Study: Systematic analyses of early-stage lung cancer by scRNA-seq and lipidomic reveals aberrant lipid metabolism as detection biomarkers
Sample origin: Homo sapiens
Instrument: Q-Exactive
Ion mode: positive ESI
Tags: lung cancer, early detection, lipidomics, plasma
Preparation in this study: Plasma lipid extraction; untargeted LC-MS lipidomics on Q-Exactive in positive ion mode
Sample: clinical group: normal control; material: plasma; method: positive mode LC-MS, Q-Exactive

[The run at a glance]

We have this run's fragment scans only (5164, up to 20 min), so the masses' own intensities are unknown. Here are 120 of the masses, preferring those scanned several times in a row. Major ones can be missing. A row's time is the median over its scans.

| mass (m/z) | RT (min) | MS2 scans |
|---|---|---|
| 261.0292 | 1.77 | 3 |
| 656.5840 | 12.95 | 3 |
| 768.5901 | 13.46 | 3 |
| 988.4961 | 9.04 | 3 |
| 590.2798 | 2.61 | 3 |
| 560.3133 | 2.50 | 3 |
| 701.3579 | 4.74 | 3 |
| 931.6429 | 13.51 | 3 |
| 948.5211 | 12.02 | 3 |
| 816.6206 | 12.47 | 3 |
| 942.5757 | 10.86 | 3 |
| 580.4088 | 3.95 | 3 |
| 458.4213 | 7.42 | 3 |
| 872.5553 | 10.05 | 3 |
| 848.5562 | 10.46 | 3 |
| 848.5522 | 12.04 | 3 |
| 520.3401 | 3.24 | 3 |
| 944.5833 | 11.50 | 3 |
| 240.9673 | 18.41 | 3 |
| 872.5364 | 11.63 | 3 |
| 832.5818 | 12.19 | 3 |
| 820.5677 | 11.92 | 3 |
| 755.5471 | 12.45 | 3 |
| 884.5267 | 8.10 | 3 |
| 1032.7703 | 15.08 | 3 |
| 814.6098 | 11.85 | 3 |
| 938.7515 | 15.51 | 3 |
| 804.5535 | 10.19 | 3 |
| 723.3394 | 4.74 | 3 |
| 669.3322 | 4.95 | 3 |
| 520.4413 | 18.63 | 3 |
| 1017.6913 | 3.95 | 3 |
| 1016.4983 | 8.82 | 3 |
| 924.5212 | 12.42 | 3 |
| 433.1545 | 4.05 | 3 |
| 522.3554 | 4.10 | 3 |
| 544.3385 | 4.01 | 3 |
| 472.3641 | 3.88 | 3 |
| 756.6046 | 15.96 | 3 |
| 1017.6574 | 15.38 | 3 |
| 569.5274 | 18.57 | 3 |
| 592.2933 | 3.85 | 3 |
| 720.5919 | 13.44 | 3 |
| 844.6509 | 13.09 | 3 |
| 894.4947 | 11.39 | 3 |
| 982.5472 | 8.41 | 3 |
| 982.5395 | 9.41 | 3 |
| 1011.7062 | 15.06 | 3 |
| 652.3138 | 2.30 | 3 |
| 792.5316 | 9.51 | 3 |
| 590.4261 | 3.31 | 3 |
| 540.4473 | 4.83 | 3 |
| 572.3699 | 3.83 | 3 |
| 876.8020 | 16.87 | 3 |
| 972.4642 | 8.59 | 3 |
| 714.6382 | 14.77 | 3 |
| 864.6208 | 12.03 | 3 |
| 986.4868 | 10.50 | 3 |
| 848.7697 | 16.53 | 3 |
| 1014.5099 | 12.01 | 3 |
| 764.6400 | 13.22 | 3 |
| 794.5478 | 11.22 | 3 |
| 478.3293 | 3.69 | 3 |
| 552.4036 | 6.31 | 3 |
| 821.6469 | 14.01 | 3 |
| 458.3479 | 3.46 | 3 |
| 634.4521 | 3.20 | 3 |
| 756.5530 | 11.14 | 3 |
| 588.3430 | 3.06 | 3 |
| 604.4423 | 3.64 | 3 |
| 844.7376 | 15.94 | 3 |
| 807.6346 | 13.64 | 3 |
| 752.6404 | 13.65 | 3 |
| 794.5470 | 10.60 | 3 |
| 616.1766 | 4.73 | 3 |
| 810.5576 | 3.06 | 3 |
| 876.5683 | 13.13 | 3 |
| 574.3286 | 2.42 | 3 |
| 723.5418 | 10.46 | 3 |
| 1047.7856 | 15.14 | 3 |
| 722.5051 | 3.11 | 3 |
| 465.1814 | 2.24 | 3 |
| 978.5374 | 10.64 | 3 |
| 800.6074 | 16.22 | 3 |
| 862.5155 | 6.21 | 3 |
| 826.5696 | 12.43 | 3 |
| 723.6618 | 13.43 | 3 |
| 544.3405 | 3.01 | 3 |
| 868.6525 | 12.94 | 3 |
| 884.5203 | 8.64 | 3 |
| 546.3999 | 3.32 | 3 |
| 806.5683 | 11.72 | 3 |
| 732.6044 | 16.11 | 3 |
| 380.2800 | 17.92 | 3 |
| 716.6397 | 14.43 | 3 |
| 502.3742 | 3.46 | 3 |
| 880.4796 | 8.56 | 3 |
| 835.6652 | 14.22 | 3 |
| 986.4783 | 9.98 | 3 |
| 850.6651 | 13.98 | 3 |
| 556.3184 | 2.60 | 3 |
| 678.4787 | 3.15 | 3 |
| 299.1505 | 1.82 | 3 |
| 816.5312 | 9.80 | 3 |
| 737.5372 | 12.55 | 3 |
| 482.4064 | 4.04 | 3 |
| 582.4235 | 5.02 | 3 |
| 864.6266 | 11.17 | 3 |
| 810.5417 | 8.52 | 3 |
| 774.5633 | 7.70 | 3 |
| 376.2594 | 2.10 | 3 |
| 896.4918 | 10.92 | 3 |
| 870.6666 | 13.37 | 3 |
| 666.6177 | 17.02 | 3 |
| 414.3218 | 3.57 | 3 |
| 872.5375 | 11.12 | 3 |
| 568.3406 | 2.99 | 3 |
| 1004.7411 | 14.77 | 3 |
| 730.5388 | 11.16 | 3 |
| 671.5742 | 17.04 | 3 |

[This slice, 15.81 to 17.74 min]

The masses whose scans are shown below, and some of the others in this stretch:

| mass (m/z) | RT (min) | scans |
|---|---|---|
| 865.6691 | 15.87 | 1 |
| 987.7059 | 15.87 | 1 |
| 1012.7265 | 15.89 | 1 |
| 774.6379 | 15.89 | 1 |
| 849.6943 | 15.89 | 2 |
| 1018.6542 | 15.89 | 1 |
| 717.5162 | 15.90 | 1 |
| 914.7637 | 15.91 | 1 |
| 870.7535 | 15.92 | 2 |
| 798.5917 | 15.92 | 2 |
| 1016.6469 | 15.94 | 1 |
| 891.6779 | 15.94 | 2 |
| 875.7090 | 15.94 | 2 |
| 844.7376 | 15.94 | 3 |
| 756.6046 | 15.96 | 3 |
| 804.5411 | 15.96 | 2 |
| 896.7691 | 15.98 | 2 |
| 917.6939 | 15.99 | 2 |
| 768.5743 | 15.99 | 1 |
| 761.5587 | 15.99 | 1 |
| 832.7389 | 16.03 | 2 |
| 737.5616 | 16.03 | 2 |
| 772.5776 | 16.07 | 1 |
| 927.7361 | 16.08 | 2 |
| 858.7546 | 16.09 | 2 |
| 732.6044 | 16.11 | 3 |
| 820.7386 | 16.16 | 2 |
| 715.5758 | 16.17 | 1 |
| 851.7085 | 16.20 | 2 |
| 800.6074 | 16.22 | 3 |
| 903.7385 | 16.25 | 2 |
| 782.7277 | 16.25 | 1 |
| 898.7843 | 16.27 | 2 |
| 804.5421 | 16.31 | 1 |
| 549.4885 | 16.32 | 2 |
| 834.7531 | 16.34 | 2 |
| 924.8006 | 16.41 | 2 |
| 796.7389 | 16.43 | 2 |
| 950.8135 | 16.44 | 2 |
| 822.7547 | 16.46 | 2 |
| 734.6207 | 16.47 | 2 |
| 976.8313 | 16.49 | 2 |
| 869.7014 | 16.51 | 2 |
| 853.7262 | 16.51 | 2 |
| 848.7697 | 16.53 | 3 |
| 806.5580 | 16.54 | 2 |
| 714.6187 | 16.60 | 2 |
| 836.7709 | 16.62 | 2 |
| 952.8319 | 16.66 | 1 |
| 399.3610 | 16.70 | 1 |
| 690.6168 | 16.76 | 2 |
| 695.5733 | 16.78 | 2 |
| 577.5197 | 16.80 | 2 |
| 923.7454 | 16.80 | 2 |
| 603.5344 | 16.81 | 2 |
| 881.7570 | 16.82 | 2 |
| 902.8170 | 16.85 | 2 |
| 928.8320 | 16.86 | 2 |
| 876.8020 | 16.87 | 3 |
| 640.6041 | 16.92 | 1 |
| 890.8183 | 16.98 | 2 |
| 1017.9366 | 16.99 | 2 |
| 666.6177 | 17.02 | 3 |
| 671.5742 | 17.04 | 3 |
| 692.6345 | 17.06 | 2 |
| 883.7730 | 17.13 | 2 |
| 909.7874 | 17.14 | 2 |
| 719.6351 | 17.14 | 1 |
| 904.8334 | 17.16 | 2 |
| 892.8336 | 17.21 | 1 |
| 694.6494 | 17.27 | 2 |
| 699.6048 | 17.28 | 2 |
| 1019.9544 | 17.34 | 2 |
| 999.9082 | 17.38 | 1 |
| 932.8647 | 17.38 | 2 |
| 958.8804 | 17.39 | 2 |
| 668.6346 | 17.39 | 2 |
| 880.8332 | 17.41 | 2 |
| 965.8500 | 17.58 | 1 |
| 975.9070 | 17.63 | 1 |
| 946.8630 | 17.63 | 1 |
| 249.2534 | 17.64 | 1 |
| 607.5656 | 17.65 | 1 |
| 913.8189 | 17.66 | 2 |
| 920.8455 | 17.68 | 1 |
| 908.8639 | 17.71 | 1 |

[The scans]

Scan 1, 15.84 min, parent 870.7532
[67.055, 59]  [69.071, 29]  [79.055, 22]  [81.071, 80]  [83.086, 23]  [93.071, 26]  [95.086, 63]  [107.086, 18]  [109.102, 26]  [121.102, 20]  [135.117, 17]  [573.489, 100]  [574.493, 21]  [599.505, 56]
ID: [M+NH4]+ of TG 52:5, C55H96O6 (rule-based lipid annotation).
Annotated peaks:
- 67.055: C5H7+
- 69.071: C5H9+
- 79.055: C6H7+
- 81.071: C6H9+
- 83.086: C6H11+
- 93.071: C7H9+
- 95.086: C7H11+
- 107.086: C8H11+
- 109.102: C8H13+
- 121.102: C9H13+
- 135.117: C10H15+
- 573.489: C37H65O4+
- 599.505: C39H67O4+

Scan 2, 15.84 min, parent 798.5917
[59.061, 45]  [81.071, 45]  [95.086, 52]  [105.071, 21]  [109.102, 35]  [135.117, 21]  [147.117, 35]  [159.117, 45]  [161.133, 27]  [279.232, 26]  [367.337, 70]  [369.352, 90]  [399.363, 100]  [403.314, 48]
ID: Small ions: 109.102 C8H13+, 105.071 C8H9+, 95.086 C7H11+, 81.071 C6H9+, 59.061 C2H7N2+.

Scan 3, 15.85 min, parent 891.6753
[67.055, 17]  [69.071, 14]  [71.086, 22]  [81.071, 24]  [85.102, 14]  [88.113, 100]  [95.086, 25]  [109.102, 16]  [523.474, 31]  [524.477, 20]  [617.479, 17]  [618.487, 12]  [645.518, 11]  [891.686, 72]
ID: Comes out with scan 1, and the two masses fit one molecule, C55H96O6, as [M+NH4]+ there and [M+K]+ here. Without that clue: Small ions: 109.102 C8H13+, 95.086 C7H11+, 88.113 C5H14N+, 85.102 C6H13+, 81.071 C6H9+, 71.086 C5H11+, 69.071 C5H9+, 67.055 C5H7+.

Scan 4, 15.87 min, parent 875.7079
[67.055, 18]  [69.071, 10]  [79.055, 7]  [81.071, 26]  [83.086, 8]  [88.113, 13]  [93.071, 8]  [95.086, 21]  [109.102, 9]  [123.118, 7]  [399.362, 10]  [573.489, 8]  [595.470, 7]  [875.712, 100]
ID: Comes out with scan 1, and the two masses fit one molecule, C55H96O6, as [M+NH4]+ there and [M+Na]+ here. That would make the ion C55H96NaO6+.
Annotated peaks:
- 67.055: C5H7+
- 69.071: C5H9+
- 79.055: C6H7+
- 81.071: C6H9+
- 83.086: C6H11+
- 93.071: C7H9+
- 95.086: C7H11+
- 109.102: C8H13+
- 123.118: C9H15+
- 595.470: C37H64NaO4+
- 875.712: precursor

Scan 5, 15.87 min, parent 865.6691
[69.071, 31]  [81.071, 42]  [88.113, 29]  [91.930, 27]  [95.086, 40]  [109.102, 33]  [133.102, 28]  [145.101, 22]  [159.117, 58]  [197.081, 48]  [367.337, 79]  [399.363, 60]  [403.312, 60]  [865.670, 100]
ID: Small ions: 133.102 C10H13+, 109.102 C8H13+, 95.086 C7H11+, 88.113 C5H14N+, 81.071 C6H9+, 69.071 C5H9+.

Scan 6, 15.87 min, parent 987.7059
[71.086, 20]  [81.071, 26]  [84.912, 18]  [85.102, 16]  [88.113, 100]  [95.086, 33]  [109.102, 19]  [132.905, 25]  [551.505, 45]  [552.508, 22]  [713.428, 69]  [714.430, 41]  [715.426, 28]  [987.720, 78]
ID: Small ions: 109.102 C8H13+, 95.086 C7H11+, 88.113 C5H14N+, 85.102 C6H13+, 81.071 C6H9+, 71.086 C5H11+.

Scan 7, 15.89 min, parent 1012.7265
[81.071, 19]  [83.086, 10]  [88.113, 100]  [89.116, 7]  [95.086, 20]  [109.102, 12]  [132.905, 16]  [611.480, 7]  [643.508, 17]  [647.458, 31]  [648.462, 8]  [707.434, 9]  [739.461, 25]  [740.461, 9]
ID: Small ions: 109.102 C8H13+, 95.086 C7H11+, 88.113 C5H14N+, 83.086 C6H11+, 81.071 C6H9+.

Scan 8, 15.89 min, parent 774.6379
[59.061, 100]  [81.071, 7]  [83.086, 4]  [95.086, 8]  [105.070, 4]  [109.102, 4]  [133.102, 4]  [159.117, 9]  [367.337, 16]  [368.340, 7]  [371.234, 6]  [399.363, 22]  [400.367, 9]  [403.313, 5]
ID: Small ions: 95.086 C7H11+, 81.071 C6H9+, 59.061 C2H7N2+.

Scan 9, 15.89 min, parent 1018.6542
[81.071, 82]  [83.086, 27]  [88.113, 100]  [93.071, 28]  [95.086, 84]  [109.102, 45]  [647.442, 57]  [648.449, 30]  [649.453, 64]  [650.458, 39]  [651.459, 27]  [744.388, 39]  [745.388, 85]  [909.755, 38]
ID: Small ions: 109.102 C8H13+, 95.086 C7H11+, 93.071 C7H9+, 88.113 C5H14N+, 83.086 C6H11+, 81.071 C6H9+.

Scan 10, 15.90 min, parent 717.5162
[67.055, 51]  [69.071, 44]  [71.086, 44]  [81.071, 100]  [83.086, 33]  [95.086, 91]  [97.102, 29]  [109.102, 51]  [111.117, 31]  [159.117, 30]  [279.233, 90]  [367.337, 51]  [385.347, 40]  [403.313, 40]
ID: Small ions: 111.117 C8H15+, 109.102 C8H13+, 97.102 C7H13+, 95.086 C7H11+, 83.086 C6H11+, 81.071 C6H9+, 71.086 C5H11+, 69.071 C5H9+, 67.055 C5H7+.

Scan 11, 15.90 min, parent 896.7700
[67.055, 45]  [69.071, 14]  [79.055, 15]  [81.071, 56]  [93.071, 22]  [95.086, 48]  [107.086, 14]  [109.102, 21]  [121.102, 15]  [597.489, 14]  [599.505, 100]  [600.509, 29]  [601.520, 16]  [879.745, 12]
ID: Level 3: TG 54:6 | C57H98O6 | [M+NH4]+. Only the total of carbons and double bonds is known.
Annotated peaks:
- 67.055: C5H7+
- 69.071: C5H9+
- 79.055: C6H7+
- 81.071: C6H9+
- 93.071: C7H9+
- 95.086: C7H11+
- 107.086: C8H11+
- 109.102: C8H13+
- 121.102: C9H13+
- 597.489: C39H65O4+
- 599.505: C39H67O4+
- 601.520: C39H69O4+
- 879.745: C57H99O6+ (loss of NH3)

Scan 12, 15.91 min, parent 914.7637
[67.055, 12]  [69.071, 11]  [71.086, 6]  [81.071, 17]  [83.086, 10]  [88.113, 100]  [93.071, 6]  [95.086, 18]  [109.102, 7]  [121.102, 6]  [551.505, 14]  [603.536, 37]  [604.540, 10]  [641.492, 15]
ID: Small ions: 121.102 C9H13+, 109.102 C8H13+, 95.086 C7H11+, 93.071 C7H9+, 88.113 C5H14N+, 83.086 C6H11+, 81.071 C6H9+, 71.086 C5H11+, 69.071 C5H9+, 67.055 C5H7+.

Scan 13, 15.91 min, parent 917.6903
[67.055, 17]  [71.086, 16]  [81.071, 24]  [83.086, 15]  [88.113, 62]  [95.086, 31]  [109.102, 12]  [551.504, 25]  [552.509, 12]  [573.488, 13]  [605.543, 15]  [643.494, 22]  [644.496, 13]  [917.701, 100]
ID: Appears at about the same time as scan 11, and together they fit one molecule, C57H98O6, as [M+NH4]+ there and [M+K]+ here. Going by this scan only: Small ions: 109.102 C8H13+, 95.086 C7H11+, 88.113 C5H14N+, 83.086 C6H11+, 81.071 C6H9+, 71.086 C5H11+, 67.055 C5H7+.

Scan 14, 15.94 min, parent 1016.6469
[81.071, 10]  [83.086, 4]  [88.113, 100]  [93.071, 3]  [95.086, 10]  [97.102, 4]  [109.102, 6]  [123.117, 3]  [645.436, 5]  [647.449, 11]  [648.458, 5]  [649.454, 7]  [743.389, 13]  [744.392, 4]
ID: Small ions: 109.102 C8H13+, 95.086 C7H11+, 88.113 C5H14N+, 81.071 C6H9+.

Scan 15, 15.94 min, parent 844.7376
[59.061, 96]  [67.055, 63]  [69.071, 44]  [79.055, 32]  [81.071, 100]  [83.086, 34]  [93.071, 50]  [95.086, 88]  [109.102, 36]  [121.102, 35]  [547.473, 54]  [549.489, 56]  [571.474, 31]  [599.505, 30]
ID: [M+NH4]+ of TG 50:4, C53H94O6 (rule-based lipid annotation). Only the total of carbons and double bonds is known.
Annotated peaks:
- 67.055: C5H7+
- 69.071: C5H9+
- 79.055: C6H7+
- 81.071: C6H9+
- 83.086: C6H11+
- 93.071: C7H9+
- 95.086: C7H11+
- 109.102: C8H13+
- 121.102: C9H13+
- 547.473: C35H63O4+
- 549.489: C35H65O4+
- 571.474: C37H63O4+
- 599.505: C39H67O4+

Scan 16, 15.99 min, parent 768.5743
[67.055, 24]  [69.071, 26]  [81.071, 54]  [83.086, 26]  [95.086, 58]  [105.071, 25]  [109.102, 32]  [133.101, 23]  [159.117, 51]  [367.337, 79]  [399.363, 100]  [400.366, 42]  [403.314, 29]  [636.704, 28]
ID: Small ions: 109.102 C8H13+, 105.071 C8H9+, 95.086 C7H11+, 83.086 C6H11+, 81.071 C6H9+, 69.071 C5H9+, 67.055 C5H7+.

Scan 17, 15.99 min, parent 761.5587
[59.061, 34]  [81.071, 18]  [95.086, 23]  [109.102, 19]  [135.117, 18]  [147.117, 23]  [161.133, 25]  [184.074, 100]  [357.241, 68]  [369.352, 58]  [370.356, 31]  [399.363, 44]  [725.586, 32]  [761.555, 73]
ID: Mass differences fit HCl to 725.586. Small ions: 135.117 C10H15+, 109.102 C8H13+, 95.086 C7H11+, 81.071 C6H9+, 59.061 C2H7N2+.

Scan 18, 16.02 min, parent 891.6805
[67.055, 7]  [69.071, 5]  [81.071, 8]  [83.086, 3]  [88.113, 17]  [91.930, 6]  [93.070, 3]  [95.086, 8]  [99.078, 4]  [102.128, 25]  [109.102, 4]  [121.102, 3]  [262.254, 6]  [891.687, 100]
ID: Appears at about the same time as scan 1, and together they fit one molecule, C55H96O6, as [M+NH4]+ there and [M+K]+ here. The ion is then C55H96KO6+.

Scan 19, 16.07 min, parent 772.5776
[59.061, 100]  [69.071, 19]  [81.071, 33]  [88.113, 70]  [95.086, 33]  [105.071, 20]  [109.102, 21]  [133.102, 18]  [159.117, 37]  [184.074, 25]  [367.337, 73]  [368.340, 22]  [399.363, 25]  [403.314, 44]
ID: Small ions: 133.102 C10H13+, 109.102 C8H13+, 105.071 C8H9+, 95.086 C7H11+, 88.113 C5H14N+, 81.071 C6H9+, 69.071 C5H9+, 59.061 C2H7N2+.

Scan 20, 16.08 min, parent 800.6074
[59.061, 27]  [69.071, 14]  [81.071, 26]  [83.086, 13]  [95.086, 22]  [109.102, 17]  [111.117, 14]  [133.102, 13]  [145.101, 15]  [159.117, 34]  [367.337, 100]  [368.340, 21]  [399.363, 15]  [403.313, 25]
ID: Small ions: 111.117 C8H15+, 109.102 C8H13+, 95.086 C7H11+, 83.086 C6H11+, 81.071 C6H9+, 69.071 C5H9+, 59.061 C2H7N2+.

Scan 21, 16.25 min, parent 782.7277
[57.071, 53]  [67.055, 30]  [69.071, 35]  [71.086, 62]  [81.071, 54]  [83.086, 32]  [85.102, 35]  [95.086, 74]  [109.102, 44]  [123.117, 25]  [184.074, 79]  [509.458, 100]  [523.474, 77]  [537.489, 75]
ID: Precursor ion composition C48H96NO6+; no structure assigned.
Annotated peaks:
- 57.071: C4H9+
- 67.055: C5H7+
- 69.071: C5H9+
- 71.086: C5H11+
- 81.071: C6H9+
- 83.086: C6H11+
- 85.102: C6H13+
- 95.086: C7H11+
- 109.102: C8H13+
- 123.117: C9H15+
- 509.458: C32H61O4+
- 523.474: C33H63O4+
- 537.489: C34H65O4+

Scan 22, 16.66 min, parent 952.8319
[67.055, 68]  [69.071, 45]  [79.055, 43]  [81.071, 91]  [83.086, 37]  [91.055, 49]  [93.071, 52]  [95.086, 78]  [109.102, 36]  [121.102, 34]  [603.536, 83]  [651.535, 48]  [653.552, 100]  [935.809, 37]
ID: Best ion formula, uncertain: C61H110NO6+. (p = 0.88). Likely class: Glycerolipids.
Annotated peaks:
- 67.055: C5H7+
- 69.071: C5H9+
- 79.055: C6H7+
- 81.071: C6H9+
- 83.086: C6H11+
- 91.055: C7H7+
- 93.071: C7H9+
- 95.086: C7H11+
- 109.102: C8H13+
- 121.102: C9H13+
- 603.536: C39H71O4+
- 651.535: C43H71O4+
- 653.552: C43H73O4+
- 935.809: C61H107O6+ (loss of NH3)

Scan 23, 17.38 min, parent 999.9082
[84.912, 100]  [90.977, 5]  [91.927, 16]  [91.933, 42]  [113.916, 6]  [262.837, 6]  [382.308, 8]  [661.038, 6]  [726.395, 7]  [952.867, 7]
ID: Best ion formula, uncertain: C63H119N2O6+. This ion alone may not settle the call. Much of the strong signal is not assigned to this ion.

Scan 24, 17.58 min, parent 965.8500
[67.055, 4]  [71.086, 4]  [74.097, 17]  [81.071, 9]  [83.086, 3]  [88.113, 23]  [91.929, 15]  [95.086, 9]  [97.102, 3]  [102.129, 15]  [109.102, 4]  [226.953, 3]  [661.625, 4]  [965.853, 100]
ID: Ion formula C61H114NaO6+; adduct and structure open. This ion alone may not settle the call.

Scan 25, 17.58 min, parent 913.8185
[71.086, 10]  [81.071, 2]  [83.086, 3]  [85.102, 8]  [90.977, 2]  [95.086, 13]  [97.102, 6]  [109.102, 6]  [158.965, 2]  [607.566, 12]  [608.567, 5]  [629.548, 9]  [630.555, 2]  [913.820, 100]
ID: Best ion formula, uncertain: C57H110NaO6+.
Annotated peaks:
- 71.086: C5H11+
- 81.071: C6H9+
- 83.086: C6H11+
- 85.102: C6H13+
- 95.086: C7H11+
- 97.102: C7H13+
- 109.102: C8H13+
- 629.548: C39H74NaO4+
- 913.820: precursor

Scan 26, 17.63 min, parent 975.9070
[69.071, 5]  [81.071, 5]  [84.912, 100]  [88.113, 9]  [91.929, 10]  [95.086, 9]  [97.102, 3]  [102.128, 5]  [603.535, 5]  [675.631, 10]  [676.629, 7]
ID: Ion formula C61H119N2O6+; adduct and structure open. This ion alone may not settle the call. Much of the strong signal is not assigned to this ion.

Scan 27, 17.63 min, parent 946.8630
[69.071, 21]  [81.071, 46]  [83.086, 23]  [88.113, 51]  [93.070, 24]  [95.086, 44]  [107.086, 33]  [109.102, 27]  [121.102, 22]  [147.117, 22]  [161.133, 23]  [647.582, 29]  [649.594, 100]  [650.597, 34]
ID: Small ions: 161.133 C12H17+, 121.102 C9H13+, 109.102 C8H13+, 107.086 C8H11+, 95.086 C7H11+, 93.070 C7H9+, 88.113 C5H14N+, 83.086 C6H11+, 81.071 C6H9+, 69.071 C5H9+.

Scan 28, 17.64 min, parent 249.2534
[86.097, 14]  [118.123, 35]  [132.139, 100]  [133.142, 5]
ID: Small ions: 132.139 C7H18NO+, 118.123 C6H16NO+.

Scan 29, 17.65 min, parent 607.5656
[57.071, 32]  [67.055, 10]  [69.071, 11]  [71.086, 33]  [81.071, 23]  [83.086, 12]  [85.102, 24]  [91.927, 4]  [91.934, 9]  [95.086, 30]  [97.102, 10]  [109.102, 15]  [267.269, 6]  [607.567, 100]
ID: Likely formula C39H76O5 ([M+H-H2O]+, ion C39H75O4+). (p = 0.88). Likely class: Glycerolipids.
Annotated peaks:
- 57.071: C4H9+
- 67.055: C5H7+
- 69.071: C5H9+
- 71.086: C5H11+
- 81.071: C6H9+
- 83.086: C6H11+
- 85.102: C6H13+
- 95.086: C7H11+
- 97.102: C7H13+
- 109.102: C8H13+
- 267.269: C18H35O+
- 607.567: precursor

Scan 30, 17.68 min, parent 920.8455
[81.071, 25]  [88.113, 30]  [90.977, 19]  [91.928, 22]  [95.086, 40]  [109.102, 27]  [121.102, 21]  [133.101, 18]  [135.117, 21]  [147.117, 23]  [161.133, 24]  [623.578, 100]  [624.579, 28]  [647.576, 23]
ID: Best ion formula, uncertain: C61H110NO4+. (p = 0.52).
Annotated peaks:
- 81.071: C6H9+
- 95.086: C7H11+
- 109.102: C8H13+
- 121.102: C9H13+
- 133.101: C10H13+
- 135.117: C10H15+
- 147.117: C11H15+
- 161.133: C12H17+
- 623.578: C43H75O2+
- 647.576: C45H75O2+

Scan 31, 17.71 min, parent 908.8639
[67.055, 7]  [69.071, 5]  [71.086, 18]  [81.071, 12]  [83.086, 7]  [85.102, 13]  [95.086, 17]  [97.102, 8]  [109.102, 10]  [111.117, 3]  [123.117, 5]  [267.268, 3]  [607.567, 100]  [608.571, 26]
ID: Lipid: TG 54:0 (C57H110O6, [M+NH4]+).
Annotated peaks:
- 67.055: C5H7+
- 69.071: C5H9+
- 71.086: C5H11+
- 81.071: C6H9+
- 83.086: C6H11+
- 85.102: C6H13+
- 95.086: C7H11+
- 97.102: C7H13+
- 109.102: C8H13+
- 123.117: C9H15+
- 607.567: C39H75O4+

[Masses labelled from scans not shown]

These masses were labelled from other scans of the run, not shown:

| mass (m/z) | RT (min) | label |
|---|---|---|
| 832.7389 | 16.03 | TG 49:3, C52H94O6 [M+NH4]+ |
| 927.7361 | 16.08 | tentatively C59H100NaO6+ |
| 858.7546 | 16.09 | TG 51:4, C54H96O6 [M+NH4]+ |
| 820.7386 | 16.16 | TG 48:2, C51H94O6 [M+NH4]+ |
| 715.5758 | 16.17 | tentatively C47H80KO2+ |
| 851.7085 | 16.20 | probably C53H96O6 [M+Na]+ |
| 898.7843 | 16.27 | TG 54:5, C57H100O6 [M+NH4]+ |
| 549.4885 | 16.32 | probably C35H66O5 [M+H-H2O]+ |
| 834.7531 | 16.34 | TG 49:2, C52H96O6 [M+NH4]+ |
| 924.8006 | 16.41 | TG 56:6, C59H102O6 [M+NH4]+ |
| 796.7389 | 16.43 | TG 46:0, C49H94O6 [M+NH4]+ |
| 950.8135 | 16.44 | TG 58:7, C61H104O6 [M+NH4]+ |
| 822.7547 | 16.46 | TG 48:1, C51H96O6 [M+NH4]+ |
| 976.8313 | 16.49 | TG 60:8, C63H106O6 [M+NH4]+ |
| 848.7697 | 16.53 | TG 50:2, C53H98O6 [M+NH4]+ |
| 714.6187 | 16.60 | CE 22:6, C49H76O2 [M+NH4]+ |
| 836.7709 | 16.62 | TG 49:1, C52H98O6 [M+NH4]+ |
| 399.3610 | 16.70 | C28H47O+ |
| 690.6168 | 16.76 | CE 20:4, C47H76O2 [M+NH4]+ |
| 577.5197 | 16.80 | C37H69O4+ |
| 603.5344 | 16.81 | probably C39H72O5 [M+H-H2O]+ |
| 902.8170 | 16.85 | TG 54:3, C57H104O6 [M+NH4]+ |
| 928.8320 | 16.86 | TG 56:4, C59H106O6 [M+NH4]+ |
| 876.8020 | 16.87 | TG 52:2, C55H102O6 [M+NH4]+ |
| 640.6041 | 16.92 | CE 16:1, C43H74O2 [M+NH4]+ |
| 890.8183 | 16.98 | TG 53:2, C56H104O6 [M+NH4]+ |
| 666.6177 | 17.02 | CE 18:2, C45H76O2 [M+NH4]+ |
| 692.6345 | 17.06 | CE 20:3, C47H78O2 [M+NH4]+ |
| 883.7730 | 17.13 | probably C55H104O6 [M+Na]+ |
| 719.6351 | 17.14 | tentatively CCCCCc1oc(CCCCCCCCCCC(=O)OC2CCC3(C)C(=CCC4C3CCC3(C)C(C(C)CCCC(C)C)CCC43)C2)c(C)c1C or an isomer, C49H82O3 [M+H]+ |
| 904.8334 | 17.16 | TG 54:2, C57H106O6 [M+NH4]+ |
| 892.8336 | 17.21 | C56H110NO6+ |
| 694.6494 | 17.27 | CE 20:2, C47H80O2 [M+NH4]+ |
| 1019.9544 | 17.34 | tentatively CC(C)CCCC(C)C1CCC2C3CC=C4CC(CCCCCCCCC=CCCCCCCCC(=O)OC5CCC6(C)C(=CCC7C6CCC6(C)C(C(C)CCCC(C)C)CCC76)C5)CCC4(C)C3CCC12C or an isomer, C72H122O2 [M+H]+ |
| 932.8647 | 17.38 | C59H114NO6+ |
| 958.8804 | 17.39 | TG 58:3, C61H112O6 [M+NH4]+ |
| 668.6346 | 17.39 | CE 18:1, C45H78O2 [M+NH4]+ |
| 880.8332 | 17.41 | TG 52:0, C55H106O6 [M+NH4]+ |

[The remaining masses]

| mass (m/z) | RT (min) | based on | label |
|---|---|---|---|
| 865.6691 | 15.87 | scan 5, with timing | probably [M+K]+ of the molecule that gives 844.7376 (TG 50:4) |
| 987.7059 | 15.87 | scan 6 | unknown |
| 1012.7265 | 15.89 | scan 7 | unknown |
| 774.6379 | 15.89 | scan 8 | unknown |
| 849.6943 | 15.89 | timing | probably [M+Na]+ of the molecule that gives 844.7376 (TG 50:4) |
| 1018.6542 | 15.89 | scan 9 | unknown |
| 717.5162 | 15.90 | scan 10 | unknown |
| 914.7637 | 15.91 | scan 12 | unknown |
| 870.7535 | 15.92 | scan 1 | TG 52:5, C55H96O6 [M+NH4]+ |
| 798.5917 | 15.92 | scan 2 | unknown |
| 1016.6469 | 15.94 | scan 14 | unknown |
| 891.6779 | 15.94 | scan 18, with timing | probably [M+K]+ of the molecule that gives 870.7535 (TG 52:5) |
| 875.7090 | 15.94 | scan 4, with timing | probably [M+Na]+ of the molecule that gives 870.7535 (TG 52:5) |
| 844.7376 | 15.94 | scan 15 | TG 50:4, C53H94O6 [M+NH4]+ |
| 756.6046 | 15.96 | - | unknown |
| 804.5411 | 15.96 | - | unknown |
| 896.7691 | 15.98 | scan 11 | TG 54:6, C57H98O6 [M+NH4]+ |
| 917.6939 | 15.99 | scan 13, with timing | probably [M+K]+ of the molecule that gives 896.7691 (TG 54:6) |
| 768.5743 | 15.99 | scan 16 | unknown |
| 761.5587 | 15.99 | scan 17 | unknown |
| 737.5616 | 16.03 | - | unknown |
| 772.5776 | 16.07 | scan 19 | unknown |
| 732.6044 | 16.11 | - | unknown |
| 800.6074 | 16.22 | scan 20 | unknown |
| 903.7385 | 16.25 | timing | probably [M+Na]+ of the molecule that gives 898.7843 (TG 54:5) |
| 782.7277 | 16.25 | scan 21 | C48H96NO6+ |
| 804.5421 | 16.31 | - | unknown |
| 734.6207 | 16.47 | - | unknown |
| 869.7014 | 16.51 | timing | probably [M+K]+ of the molecule that gives 848.7697 (TG 50:2) |
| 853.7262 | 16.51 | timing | probably [M+Na]+ of the molecule that gives 848.7697 (TG 50:2) |
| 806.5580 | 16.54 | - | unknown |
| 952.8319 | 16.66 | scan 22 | tentatively C61H110NO6+ |
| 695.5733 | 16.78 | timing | probably [M+Na]+ of the molecule that gives 690.6168 (CE 20:4) |
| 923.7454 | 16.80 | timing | probably [M+K]+ of the molecule that gives 902.8170 (TG 54:3) |
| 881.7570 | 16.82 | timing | probably [M+Na]+ of the molecule that gives 876.8020 (TG 52:2) |
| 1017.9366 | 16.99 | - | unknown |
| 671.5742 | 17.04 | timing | probably [M+Na]+ of the molecule that gives 666.6177 (CE 18:2) |
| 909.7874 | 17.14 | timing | probably [M+Na]+ of the molecule that gives 904.8334 (TG 54:2) |
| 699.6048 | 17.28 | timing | probably [M+Na]+ of the molecule that gives 694.6494 (CE 20:2) |
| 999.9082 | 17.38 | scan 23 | tentatively C63H119N2O6+ (the spectrum may be mixed) |
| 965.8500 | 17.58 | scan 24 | probably C61H114NaO6+ |
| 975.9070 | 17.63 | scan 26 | probably C61H119N2O6+ (the spectrum may be mixed) |
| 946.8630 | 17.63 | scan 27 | unknown |
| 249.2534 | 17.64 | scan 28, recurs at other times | unknown (perhaps background, or a peak's tail) |
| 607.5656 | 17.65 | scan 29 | probably C39H76O5 [M+H-H2O]+ |
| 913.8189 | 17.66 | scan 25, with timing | probably [M+Na]+ of the molecule that gives 908.8639 (TG 54:0) |
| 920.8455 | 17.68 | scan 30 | tentatively C61H110NO4+ |
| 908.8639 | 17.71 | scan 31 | TG 54:0, C57H110O6 [M+NH4]+ |

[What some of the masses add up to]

- At 15.92 min, 3 masses probably come from one molecule, TG 52:5 (C55H96O6): 870.7535 [M+NH4]+, 875.7090 [M+Na]+ and 891.6779 [M+K]+.
- At 15.94 min, 3 masses probably come from one molecule, TG 50:4 (C53H94O6): 844.7376 [M+NH4]+, 849.6943 [M+Na]+ and 865.6691 [M+K]+.
- At 15.98 min, 2 masses probably come from one molecule, TG 54:6 (C57H98O6): 896.7691 [M+NH4]+ and 917.6939 [M+K]+.
- At 16.27 min, 2 masses probably come from one molecule, TG 54:5 (C57H100O6): 898.7843 [M+NH4]+ and 903.7385 [M+Na]+.
- At 16.53 min, 3 masses probably come from one molecule, TG 50:2 (C53H98O6): 848.7697 [M+NH4]+, 853.7262 [M+Na]+ and 869.7014 [M+K]+.
- At 16.76 min, 2 masses probably come from one molecule, CE 20:4 (C47H76O2): 690.6168 [M+NH4]+ and 695.5733 [M+Na]+.
- At 16.85 min, 2 masses probably come from one molecule, TG 54:3 (C57H104O6): 902.8170 [M+NH4]+ and 923.7454 [M+K]+.
- At 16.87 min, 2 masses probably come from one molecule, TG 52:2 (C55H102O6): 876.8020 [M+NH4]+ and 881.7570 [M+Na]+.
- At 17.02 min, 2 masses probably come from one molecule, CE 18:2 (C45H76O2): 666.6177 [M+NH4]+ and 671.5742 [M+Na]+.
- At 17.16 min, 2 masses probably come from one molecule, TG 54:2 (C57H106O6): 904.8334 [M+NH4]+ and 909.7874 [M+Na]+.
- At 17.27 min, 2 masses probably come from one molecule, CE 20:2 (C47H80O2): 694.6494 [M+NH4]+ and 699.6048 [M+Na]+.
- At 17.71 min, 2 masses probably come from one molecule, TG 54:0 (C57H110O6): 908.8639 [M+NH4]+ and 913.8189 [M+Na]+.